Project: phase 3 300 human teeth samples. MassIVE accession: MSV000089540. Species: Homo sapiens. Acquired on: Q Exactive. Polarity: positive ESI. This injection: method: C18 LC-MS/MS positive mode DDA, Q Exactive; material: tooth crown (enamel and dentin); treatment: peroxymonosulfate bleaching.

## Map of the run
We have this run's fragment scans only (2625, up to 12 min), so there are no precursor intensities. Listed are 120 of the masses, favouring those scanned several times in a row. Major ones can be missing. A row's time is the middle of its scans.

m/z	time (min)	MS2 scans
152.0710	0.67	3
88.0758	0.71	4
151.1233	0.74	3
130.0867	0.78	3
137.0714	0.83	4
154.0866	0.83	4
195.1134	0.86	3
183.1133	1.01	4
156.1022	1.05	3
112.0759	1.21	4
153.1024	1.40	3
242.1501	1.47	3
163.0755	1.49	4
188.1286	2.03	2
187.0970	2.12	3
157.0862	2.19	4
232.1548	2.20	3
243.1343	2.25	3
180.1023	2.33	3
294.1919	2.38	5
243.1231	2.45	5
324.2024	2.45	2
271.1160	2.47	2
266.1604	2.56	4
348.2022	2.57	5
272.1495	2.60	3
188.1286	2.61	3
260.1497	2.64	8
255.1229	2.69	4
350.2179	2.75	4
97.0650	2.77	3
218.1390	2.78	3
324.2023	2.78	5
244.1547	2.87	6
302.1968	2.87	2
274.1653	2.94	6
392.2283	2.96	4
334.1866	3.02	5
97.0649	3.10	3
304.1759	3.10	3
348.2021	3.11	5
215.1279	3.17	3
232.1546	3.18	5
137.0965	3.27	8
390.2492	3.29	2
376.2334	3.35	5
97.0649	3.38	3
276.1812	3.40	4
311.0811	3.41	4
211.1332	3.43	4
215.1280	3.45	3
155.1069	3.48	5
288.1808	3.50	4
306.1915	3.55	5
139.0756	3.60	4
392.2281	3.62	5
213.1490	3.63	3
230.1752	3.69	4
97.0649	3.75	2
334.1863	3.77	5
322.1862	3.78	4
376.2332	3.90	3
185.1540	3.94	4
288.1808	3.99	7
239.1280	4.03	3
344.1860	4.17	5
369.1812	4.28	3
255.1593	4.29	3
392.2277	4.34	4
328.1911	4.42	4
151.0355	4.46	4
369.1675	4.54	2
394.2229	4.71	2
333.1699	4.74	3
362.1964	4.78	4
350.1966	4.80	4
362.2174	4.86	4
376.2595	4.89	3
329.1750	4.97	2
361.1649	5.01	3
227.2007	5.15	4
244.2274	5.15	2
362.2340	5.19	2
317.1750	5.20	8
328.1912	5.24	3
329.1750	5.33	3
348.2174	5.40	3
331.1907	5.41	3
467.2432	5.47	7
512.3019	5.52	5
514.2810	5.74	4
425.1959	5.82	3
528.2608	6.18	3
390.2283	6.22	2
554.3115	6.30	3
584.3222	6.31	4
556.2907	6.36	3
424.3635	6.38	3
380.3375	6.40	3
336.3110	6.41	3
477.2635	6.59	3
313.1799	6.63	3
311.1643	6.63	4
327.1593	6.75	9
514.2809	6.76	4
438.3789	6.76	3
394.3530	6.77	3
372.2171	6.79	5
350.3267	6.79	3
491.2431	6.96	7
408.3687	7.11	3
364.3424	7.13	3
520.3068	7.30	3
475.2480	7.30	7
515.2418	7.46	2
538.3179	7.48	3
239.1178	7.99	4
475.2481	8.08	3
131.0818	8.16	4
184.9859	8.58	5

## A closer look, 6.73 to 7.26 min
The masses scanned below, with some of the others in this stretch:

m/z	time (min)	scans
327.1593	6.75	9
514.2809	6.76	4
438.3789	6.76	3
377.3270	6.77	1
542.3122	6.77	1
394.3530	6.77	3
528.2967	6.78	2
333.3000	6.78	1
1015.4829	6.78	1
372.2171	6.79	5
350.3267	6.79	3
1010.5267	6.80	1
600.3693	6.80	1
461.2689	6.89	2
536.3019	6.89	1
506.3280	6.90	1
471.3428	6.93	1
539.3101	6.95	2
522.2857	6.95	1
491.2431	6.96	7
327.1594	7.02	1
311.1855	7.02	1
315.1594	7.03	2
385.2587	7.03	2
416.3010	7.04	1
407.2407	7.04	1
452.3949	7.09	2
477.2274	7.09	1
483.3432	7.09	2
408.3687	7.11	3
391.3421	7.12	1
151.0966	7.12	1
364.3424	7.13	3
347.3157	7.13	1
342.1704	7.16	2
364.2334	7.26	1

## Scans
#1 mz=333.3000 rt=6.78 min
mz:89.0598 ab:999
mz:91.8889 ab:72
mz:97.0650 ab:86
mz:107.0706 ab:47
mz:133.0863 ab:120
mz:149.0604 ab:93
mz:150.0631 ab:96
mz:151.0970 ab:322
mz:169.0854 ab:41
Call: Tentatively 2-[2-(2-tridecoxyethoxy)ethoxy]ethanol, CCCCCCCCCCCCCOCCOCCOCCO or a related isomer (C19H40O4, [M+H]+). (p = 0.66).
Annotated peaks: 97.0650 = C6H9O+ | 107.0706 = C4H11O3+ | 151.0970 = C6H15O4+ loss of C13H26

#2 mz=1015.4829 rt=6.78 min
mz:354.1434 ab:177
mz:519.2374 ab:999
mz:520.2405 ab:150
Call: Ion formula probably C58H72NaO14+. (p = 0.79).
Annotated peaks: 354.1434 = C19H23NaO5+•

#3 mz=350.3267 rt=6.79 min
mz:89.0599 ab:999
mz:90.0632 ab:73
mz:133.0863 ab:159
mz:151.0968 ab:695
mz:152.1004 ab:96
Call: Appears at about the same time as scan 1, and together they fit one molecule, C19H40O4, as [M+H]+ there and [M+NH4]+ here. Tentatively 2-[2-(2-tridecoxyethoxy)ethoxy]ethanol, CCCCCCCCCCCCCOCCOCCOCCO or a related isomer (C19H40O4, [M+NH4]+). (p = 0.51).
Structure candidates for C19H40O4 [M+NH4]+, most likely first: 2-[2-(2-tridecoxyethoxy)ethoxy]ethanol, CCCCCCCCCCCCCOCCOCCOCCO, p=0.38 | 2-[2-(2-tridecan-2-yloxyethoxy)ethoxy]ethanol, CCCCCCCCCCCC(C)OCCOCCOCCO, p=0.05 | 2-[2-[2-(11-methyldodecoxy)ethoxy]ethoxy]ethanol, CC(C)CCCCCCCCCCOCCOCCOCCO, p=0.04 | something else, p=0.53
Annotated peaks: 151.0968 = C6H15O4+ loss of C13H29N

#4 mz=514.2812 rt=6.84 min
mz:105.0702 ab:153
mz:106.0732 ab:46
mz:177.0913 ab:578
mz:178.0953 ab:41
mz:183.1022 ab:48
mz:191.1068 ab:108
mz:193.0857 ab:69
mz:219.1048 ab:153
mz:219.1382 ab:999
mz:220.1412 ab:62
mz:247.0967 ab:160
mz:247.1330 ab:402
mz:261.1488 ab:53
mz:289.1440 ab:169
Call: Ion formula probably C29H40NO7+. (p = 0.60).
Structure candidates for C29H36O7 [M+NH4]+, most likely first: CCCc1c(OCCCOc2ccc(C(C)=O)c(O)c2CC2CC2)ccc2c1OC(C(=O)OC)CC2, p=0.04 | C=CCc1c(OCCCOc2ccc3c(c2CCC)OC(C(=O)OC)CC3)ccc(C(C)=O)c1OC, p=0.04 | CCCc1c(OCCCOc2ccc(C(C)=O)c(OC)c2CC2CC2)ccc2c1OC(C(=O)O)CC2, p=0.03 | something else, p=0.89
Annotated peaks: 105.0702 = C8H9+ | 177.0913 = C11H13O2+ | 183.1022 = C10H15O3+ | 191.1068 = C12H15O2+ | 193.0857 = C11H13O3+ | 219.1048 = C16H13N+• | 219.1382 = C14H19O2+ | 247.0967 = C14H15O4+ | 247.1330 = C15H19O3+ | 261.1488 = C16H21O3+ | 289.1440 = C17H21O4+

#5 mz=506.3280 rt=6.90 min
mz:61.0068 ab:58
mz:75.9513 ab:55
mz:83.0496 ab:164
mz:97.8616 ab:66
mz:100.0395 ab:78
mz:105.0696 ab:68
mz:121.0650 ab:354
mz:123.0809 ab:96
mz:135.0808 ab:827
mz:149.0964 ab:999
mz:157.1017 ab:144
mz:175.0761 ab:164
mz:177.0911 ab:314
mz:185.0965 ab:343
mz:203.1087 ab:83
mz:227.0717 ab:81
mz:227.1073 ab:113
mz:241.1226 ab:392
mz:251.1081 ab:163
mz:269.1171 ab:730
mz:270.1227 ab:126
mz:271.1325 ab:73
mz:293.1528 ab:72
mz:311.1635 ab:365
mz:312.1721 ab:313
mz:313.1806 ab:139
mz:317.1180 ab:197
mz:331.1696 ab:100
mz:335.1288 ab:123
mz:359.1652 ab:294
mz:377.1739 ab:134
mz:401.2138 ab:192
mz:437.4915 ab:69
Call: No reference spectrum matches. Formula: undetermined. Fragments with one fitting formula: 157.1017 C12H13+, 149.0964 C10H13O+, 135.0808 C9H11O+, 121.0650 C8H9O+, 105.0696 C8H9+, 100.0395 C4H6NO2+, 83.0496 C5H7O+.

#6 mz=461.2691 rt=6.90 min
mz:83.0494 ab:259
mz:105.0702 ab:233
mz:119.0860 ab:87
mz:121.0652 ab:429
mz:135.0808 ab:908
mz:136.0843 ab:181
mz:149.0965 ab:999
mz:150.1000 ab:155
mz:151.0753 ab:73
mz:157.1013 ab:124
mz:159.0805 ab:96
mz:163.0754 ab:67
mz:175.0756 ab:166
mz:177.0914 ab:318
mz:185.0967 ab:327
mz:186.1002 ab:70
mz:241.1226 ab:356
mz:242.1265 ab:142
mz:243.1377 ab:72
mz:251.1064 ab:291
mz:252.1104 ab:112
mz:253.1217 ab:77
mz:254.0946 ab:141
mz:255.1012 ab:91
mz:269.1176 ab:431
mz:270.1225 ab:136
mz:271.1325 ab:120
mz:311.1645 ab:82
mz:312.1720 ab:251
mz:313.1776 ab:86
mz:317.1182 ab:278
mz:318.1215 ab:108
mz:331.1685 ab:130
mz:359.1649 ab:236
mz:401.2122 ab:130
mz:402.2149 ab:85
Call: Ion formula probably C30H37O4+. (p = 0.67).
Annotated peaks: 83.0494 = C5H7O+ | 105.0702 = C8H9+ | 119.0860 = C9H11+ | 121.0652 = C8H9O+ | 135.0808 = C9H11O+ | 149.0965 = C10H13O+ | 151.0753 = C9H11O2+ | 157.1013 = C12H13+ | 159.0805 = C11H11O+ | 163.0754 = C10H11O2+ | 175.0756 = C11H11O2+ | 177.0914 = C11H13O2+ | 185.0967 = C13H13O+ | 241.1226 = C16H17O2+ | 243.1377 = C16H19O2+ | 251.1064 = C17H15O2+ | 254.0946 = C16H14O3+• | 255.1012 = C16H15O3+ | 269.1176 = C17H17O3+ loss of C13H20O | 271.1325 = C17H19O3+ loss of C13H18O | 311.1645 = C20H23O3+ loss of C10H14O | 312.1720 = C20H24O3+• | 317.1182 = C21H17O3+ loss of C9H20O | 359.1649 = C24H23O3+ loss of C6H14O | 401.2122 = C27H29O3+ loss of C3H8O

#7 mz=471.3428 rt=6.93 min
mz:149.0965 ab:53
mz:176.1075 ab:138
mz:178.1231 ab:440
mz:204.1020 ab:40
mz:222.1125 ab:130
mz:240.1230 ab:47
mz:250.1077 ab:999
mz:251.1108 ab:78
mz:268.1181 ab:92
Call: Ion formula probably C25H47N2O6+. This ion alone may not settle the call. (p = 0.72).
Annotated peaks: 149.0965 = C10H13O+ | 176.1075 = C11H14NO+ | 178.1231 = C11H16NO+ | 204.1020 = C12H14NO2+ | 222.1125 = C12H16NO3+ | 240.1230 = C12H18NO4+ | 250.1077 = C13H16NO4+

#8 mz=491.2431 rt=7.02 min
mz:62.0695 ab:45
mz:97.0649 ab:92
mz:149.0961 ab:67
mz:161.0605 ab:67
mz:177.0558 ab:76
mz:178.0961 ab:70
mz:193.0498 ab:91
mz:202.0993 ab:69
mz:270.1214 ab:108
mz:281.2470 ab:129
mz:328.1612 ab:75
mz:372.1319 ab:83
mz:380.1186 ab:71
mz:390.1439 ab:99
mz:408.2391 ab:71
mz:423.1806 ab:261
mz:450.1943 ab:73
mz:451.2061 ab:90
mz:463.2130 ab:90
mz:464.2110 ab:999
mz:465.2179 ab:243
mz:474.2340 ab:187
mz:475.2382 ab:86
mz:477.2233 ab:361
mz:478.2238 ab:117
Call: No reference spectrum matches. Formula: undetermined. Losses from the precursor: C5H8 to 423.1806. Fragments with one fitting formula: 149.0961 C10H13O+, 97.0649 C6H9O+.

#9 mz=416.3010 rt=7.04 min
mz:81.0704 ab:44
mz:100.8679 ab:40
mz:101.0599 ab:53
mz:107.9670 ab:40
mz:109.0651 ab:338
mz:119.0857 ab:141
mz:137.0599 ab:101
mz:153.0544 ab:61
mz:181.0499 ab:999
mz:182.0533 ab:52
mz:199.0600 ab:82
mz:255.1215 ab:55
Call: Ion formula probably C22H42NO6+. This spectrum alone may not be enough to confirm it. (p = 0.54).
Annotated peaks: 81.0704 = C6H9+ | 101.0599 = C5H9O2+ | 109.0651 = C7H9O+ | 119.0857 = C9H11+ | 137.0599 = C8H9O2+ | 153.0544 = C8H9O3+ | 181.0499 = C9H9O4+ | 199.0600 = C9H11O5+

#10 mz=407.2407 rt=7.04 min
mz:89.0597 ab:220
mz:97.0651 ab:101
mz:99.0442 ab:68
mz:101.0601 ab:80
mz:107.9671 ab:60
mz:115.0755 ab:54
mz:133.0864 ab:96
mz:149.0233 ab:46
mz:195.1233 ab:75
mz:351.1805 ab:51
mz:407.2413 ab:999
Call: Ion formula probably C21H36NaO6+. A better scan would help confirm this. (p = 0.71).
Structure candidates for C21H36O6 [M+Na]+, most likely first: trimethyl 1,3,5-tripropylcyclohexane-1,3,5-tricarboxylate, CCCC1(C(=O)OC)CC(CCC)(C(=O)OC)CC(CCC)(C(=O)OC)C1, p=0.17 | tributyl cyclohexane-1,2,4-tricarboxylate, CCCCOC(=O)C1CCC(C(=O)OCCCC)C(C(=O)OCCCC)C1, p=0.03 | something else, p=0.80
Annotated peaks: 97.0651 = C6H9O+ | 99.0442 = C5H7O2+ | 101.0601 = C5H9O2+ | 115.0755 = C6H11O2+ | 149.0233 = C8H5O3+ | 195.1233 = C8H19O5+ | 407.2413 = C21H36NaO6+ (precursor)

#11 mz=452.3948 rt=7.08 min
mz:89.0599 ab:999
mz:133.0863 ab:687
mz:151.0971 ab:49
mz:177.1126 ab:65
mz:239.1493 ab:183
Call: Likely CCCCCCCCCCCCCCOCCOCCOCCOCCOCCO or a close isomer (C24H50O6, [M+NH4]+). (p = 0.74). Likely class: Organooxygen compounds.
Annotated peaks: 151.0971 = C6H15O4+ | 239.1493 = C10H23O6+

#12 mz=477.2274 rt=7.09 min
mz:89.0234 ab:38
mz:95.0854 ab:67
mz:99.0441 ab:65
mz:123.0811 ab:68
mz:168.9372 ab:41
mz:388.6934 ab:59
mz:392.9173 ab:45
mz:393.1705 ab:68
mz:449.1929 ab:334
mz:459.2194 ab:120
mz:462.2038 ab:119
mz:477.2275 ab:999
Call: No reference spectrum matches. Formula: undetermined. Fragments with one fitting formula: 99.0441 C5H7O2+, 95.0854 C7H11+, 89.0234 C3H5O3+.

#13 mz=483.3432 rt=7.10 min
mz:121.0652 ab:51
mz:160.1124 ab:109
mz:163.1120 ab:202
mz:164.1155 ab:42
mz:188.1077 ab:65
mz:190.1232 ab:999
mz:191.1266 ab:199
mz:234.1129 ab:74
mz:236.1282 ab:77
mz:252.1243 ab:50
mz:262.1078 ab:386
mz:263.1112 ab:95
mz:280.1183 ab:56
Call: Ion formula probably C26H47N2O6+. This ion alone may not settle the call. (p = 0.74).
Annotated peaks: 121.0652 = C8H9O+ | 160.1124 = C11H14N+ | 163.1120 = C11H15O+ | 188.1077 = C12H14NO+ | 190.1232 = C12H16NO+ | 234.1129 = C13H16NO3+ | 236.1282 = C13H18NO3+ | 252.1243 = C13H18NO4+ | 262.1078 = C14H16NO4+

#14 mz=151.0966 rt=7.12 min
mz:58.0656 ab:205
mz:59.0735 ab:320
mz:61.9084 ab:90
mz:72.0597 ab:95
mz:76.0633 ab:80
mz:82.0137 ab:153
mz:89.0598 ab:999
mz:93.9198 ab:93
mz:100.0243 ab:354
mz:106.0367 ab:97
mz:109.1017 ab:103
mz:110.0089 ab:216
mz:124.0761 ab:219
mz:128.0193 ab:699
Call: Likely Triethylene glycol, OCCOCCOCCO (C6H14O4, [M+H]+). Some main peaks are unassigned, so the spectrum may be mixed.

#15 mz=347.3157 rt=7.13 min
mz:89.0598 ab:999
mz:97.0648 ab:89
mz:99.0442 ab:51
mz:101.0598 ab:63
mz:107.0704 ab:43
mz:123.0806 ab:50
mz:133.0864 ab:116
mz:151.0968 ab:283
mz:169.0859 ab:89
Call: Tentatively 2-[2-(2-tetradecoxyethoxy)ethoxy]ethanol, CCCCCCCCCCCCCCOCCOCCOCCO or a related isomer (C20H42O4, [M+H]+). (p = 0.56). Likely class: Organooxygen compounds.
Annotated peaks: 97.0648 = C6H9O+ | 99.0442 = C5H7O2+ | 101.0598 = C5H9O2+ | 107.0704 = C4H11O3+ | 151.0968 = C6H15O4+ loss of C14H28

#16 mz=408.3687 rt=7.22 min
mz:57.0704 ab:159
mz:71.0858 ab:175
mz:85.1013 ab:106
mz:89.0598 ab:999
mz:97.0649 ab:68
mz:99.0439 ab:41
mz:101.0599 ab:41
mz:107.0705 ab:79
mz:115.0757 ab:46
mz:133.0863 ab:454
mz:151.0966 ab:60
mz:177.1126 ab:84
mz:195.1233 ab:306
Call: Tentatively 2-[2-[2-(2-tetradecoxyethoxy)ethoxy]ethoxy]ethanol, CCCCCCCCCCCCCCOCCOCCOCCOCCO or a related isomer (C22H46O5, [M+NH4]+). (p = 0.62).
Annotated peaks: 57.0704 = C4H9+ | 71.0858 = C5H11+ | 85.1013 = C6H13+ | 97.0649 = C6H9O+ | 99.0439 = C5H7O2+ | 101.0599 = C5H9O2+ | 107.0705 = C4H11O3+ | 115.0757 = C6H11O2+ | 151.0966 = C6H15O4+ | 195.1233 = C8H19O5+

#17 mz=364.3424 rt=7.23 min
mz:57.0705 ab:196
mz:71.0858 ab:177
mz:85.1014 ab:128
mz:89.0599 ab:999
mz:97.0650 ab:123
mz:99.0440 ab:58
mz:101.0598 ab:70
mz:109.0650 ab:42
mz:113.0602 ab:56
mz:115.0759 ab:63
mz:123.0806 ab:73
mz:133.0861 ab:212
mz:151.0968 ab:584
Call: Elutes with scan 15, and the two masses fit one molecule, C20H42O4, as [M+H]+ there and [M+NH4]+ here. That would make the ion C20H46NO4+.
Structure candidates for C20H42O4 [M+NH4]+, most likely first: 2-[2-(2-tetradecoxyethoxy)ethoxy]ethanol, CCCCCCCCCCCCCCOCCOCCOCCO, p=0.51 | 2-[2-(2-tetradecan-2-yloxyethoxy)ethoxy]ethanol, CCCCCCCCCCCCC(C)OCCOCCOCCO, p=0.05 | something else, p=0.44
Annotated peaks: 57.0705 = C4H9+ | 71.0858 = C5H11+ | 85.1014 = C6H13+ | 97.0650 = C6H9O+ | 99.0440 = C5H7O2+ | 101.0598 = C5H9O2+ | 109.0650 = C7H9O+ | 113.0602 = C6H9O2+ | 115.0759 = C6H11O2+ | 151.0968 = C6H15O4+

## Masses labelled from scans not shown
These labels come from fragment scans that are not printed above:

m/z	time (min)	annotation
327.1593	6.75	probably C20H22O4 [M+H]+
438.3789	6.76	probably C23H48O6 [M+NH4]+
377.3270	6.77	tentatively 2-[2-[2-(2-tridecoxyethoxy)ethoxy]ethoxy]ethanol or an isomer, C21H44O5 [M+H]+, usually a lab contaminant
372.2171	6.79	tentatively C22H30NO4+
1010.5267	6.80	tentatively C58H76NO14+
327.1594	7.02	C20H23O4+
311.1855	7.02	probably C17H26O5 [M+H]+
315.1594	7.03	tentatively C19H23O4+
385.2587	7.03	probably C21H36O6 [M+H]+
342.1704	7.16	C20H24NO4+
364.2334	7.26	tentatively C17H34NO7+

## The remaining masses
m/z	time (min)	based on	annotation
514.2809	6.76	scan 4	tentatively C29H40NO7+
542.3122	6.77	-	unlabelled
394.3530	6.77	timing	probably [M+NH4]+ of the molecule that gives 377.3270 (C21H44O5), usually a lab contaminant
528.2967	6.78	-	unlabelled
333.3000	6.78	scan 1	tentatively 2-[2-(2-tridecoxyethoxy)ethoxy]ethanol or an isomer, C19H40O4 [M+H]+, usually a lab contaminant
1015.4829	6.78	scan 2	tentatively C58H72NaO14+
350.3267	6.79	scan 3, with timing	probably [M+NH4]+ of the molecule that gives 333.3000 (tentatively 2-[2-(2-tridecoxyethoxy)ethoxy]ethanol or an isomer), usually a lab contaminant
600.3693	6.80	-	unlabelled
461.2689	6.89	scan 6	tentatively C30H37O4+
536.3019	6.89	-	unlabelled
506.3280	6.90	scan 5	unlabelled
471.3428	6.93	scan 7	tentatively C25H47N2O6+
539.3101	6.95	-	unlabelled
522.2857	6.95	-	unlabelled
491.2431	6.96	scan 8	unlabelled
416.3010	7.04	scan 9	tentatively C22H42NO6+
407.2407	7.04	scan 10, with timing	probably [M+Na]+ of the molecule that gives 385.2587 (C21H36O6)
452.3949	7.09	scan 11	likely CCCCCCCCCCCCCCOCCOCCOCCOCCOCCO or an isomer, C24H50O6 [M+NH4]+, usually a lab contaminant
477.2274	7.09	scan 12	unlabelled
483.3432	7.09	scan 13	tentatively C26H47N2O6+
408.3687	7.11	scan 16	tentatively 2-[2-[2-(2-tetradecoxyethoxy)ethoxy]ethoxy]ethanol or an isomer, C22H46O5 [M+NH4]+, usually a lab contaminant
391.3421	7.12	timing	probably [M+H]+ of the molecule that gives 408.3687 (C22H46O5), usually a lab contaminant
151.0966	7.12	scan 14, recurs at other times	likely Triethylene glycol, C6H14O4 [M+H]+ (the spectrum may be mixed), usually a lab contaminant (perhaps background, or a peak's tail)
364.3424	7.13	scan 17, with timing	probably [M+NH4]+ of the molecule that gives 347.3157 (tentatively 2-[2-(2-tetradecoxyethoxy)ethoxy]ethanol or an isomer), usually a lab contaminant
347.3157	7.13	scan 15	tentatively 2-[2-(2-tetradecoxyethoxy)ethoxy]ethanol or an isomer, C20H42O4 [M+H]+, usually a lab contaminant

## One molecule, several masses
- At 6.77 min, 2 masses probably come from one molecule, tentatively 2-[2-[2-(2-tridecoxyethoxy)ethoxy]ethoxy]ethanol or an isomer (C21H44O5), usually a lab contaminant: 377.3270 [M+H]+ and 394.3530 [M+NH4]+.
- At 6.78 min, 2 masses probably come from one molecule, tentatively 2-[2-(2-tridecoxyethoxy)ethoxy]ethanol or an isomer (C19H40O4), usually a lab contaminant: 333.3000 [M+H]+ and 350.3267 [M+NH4]+.
- At 7.03 min, 2 masses probably come from one molecule, C21H36O6: 385.2587 [M+H]+ and 407.2407 [M+Na]+.
- At 7.11 min, 2 masses probably come from one molecule, tentatively 2-[2-[2-(2-tetradecoxyethoxy)ethoxy]ethoxy]ethanol or an isomer (C22H46O5), usually a lab contaminant: 408.3687 [M+NH4]+ and 391.3421 [M+H]+.
- At 7.13 min, 2 masses probably come from one molecule, tentatively 2-[2-(2-tetradecoxyethoxy)ethoxy]ethanol or an isomer (C20H42O4), usually a lab contaminant: 347.3157 [M+H]+ and 364.3424 [M+NH4]+.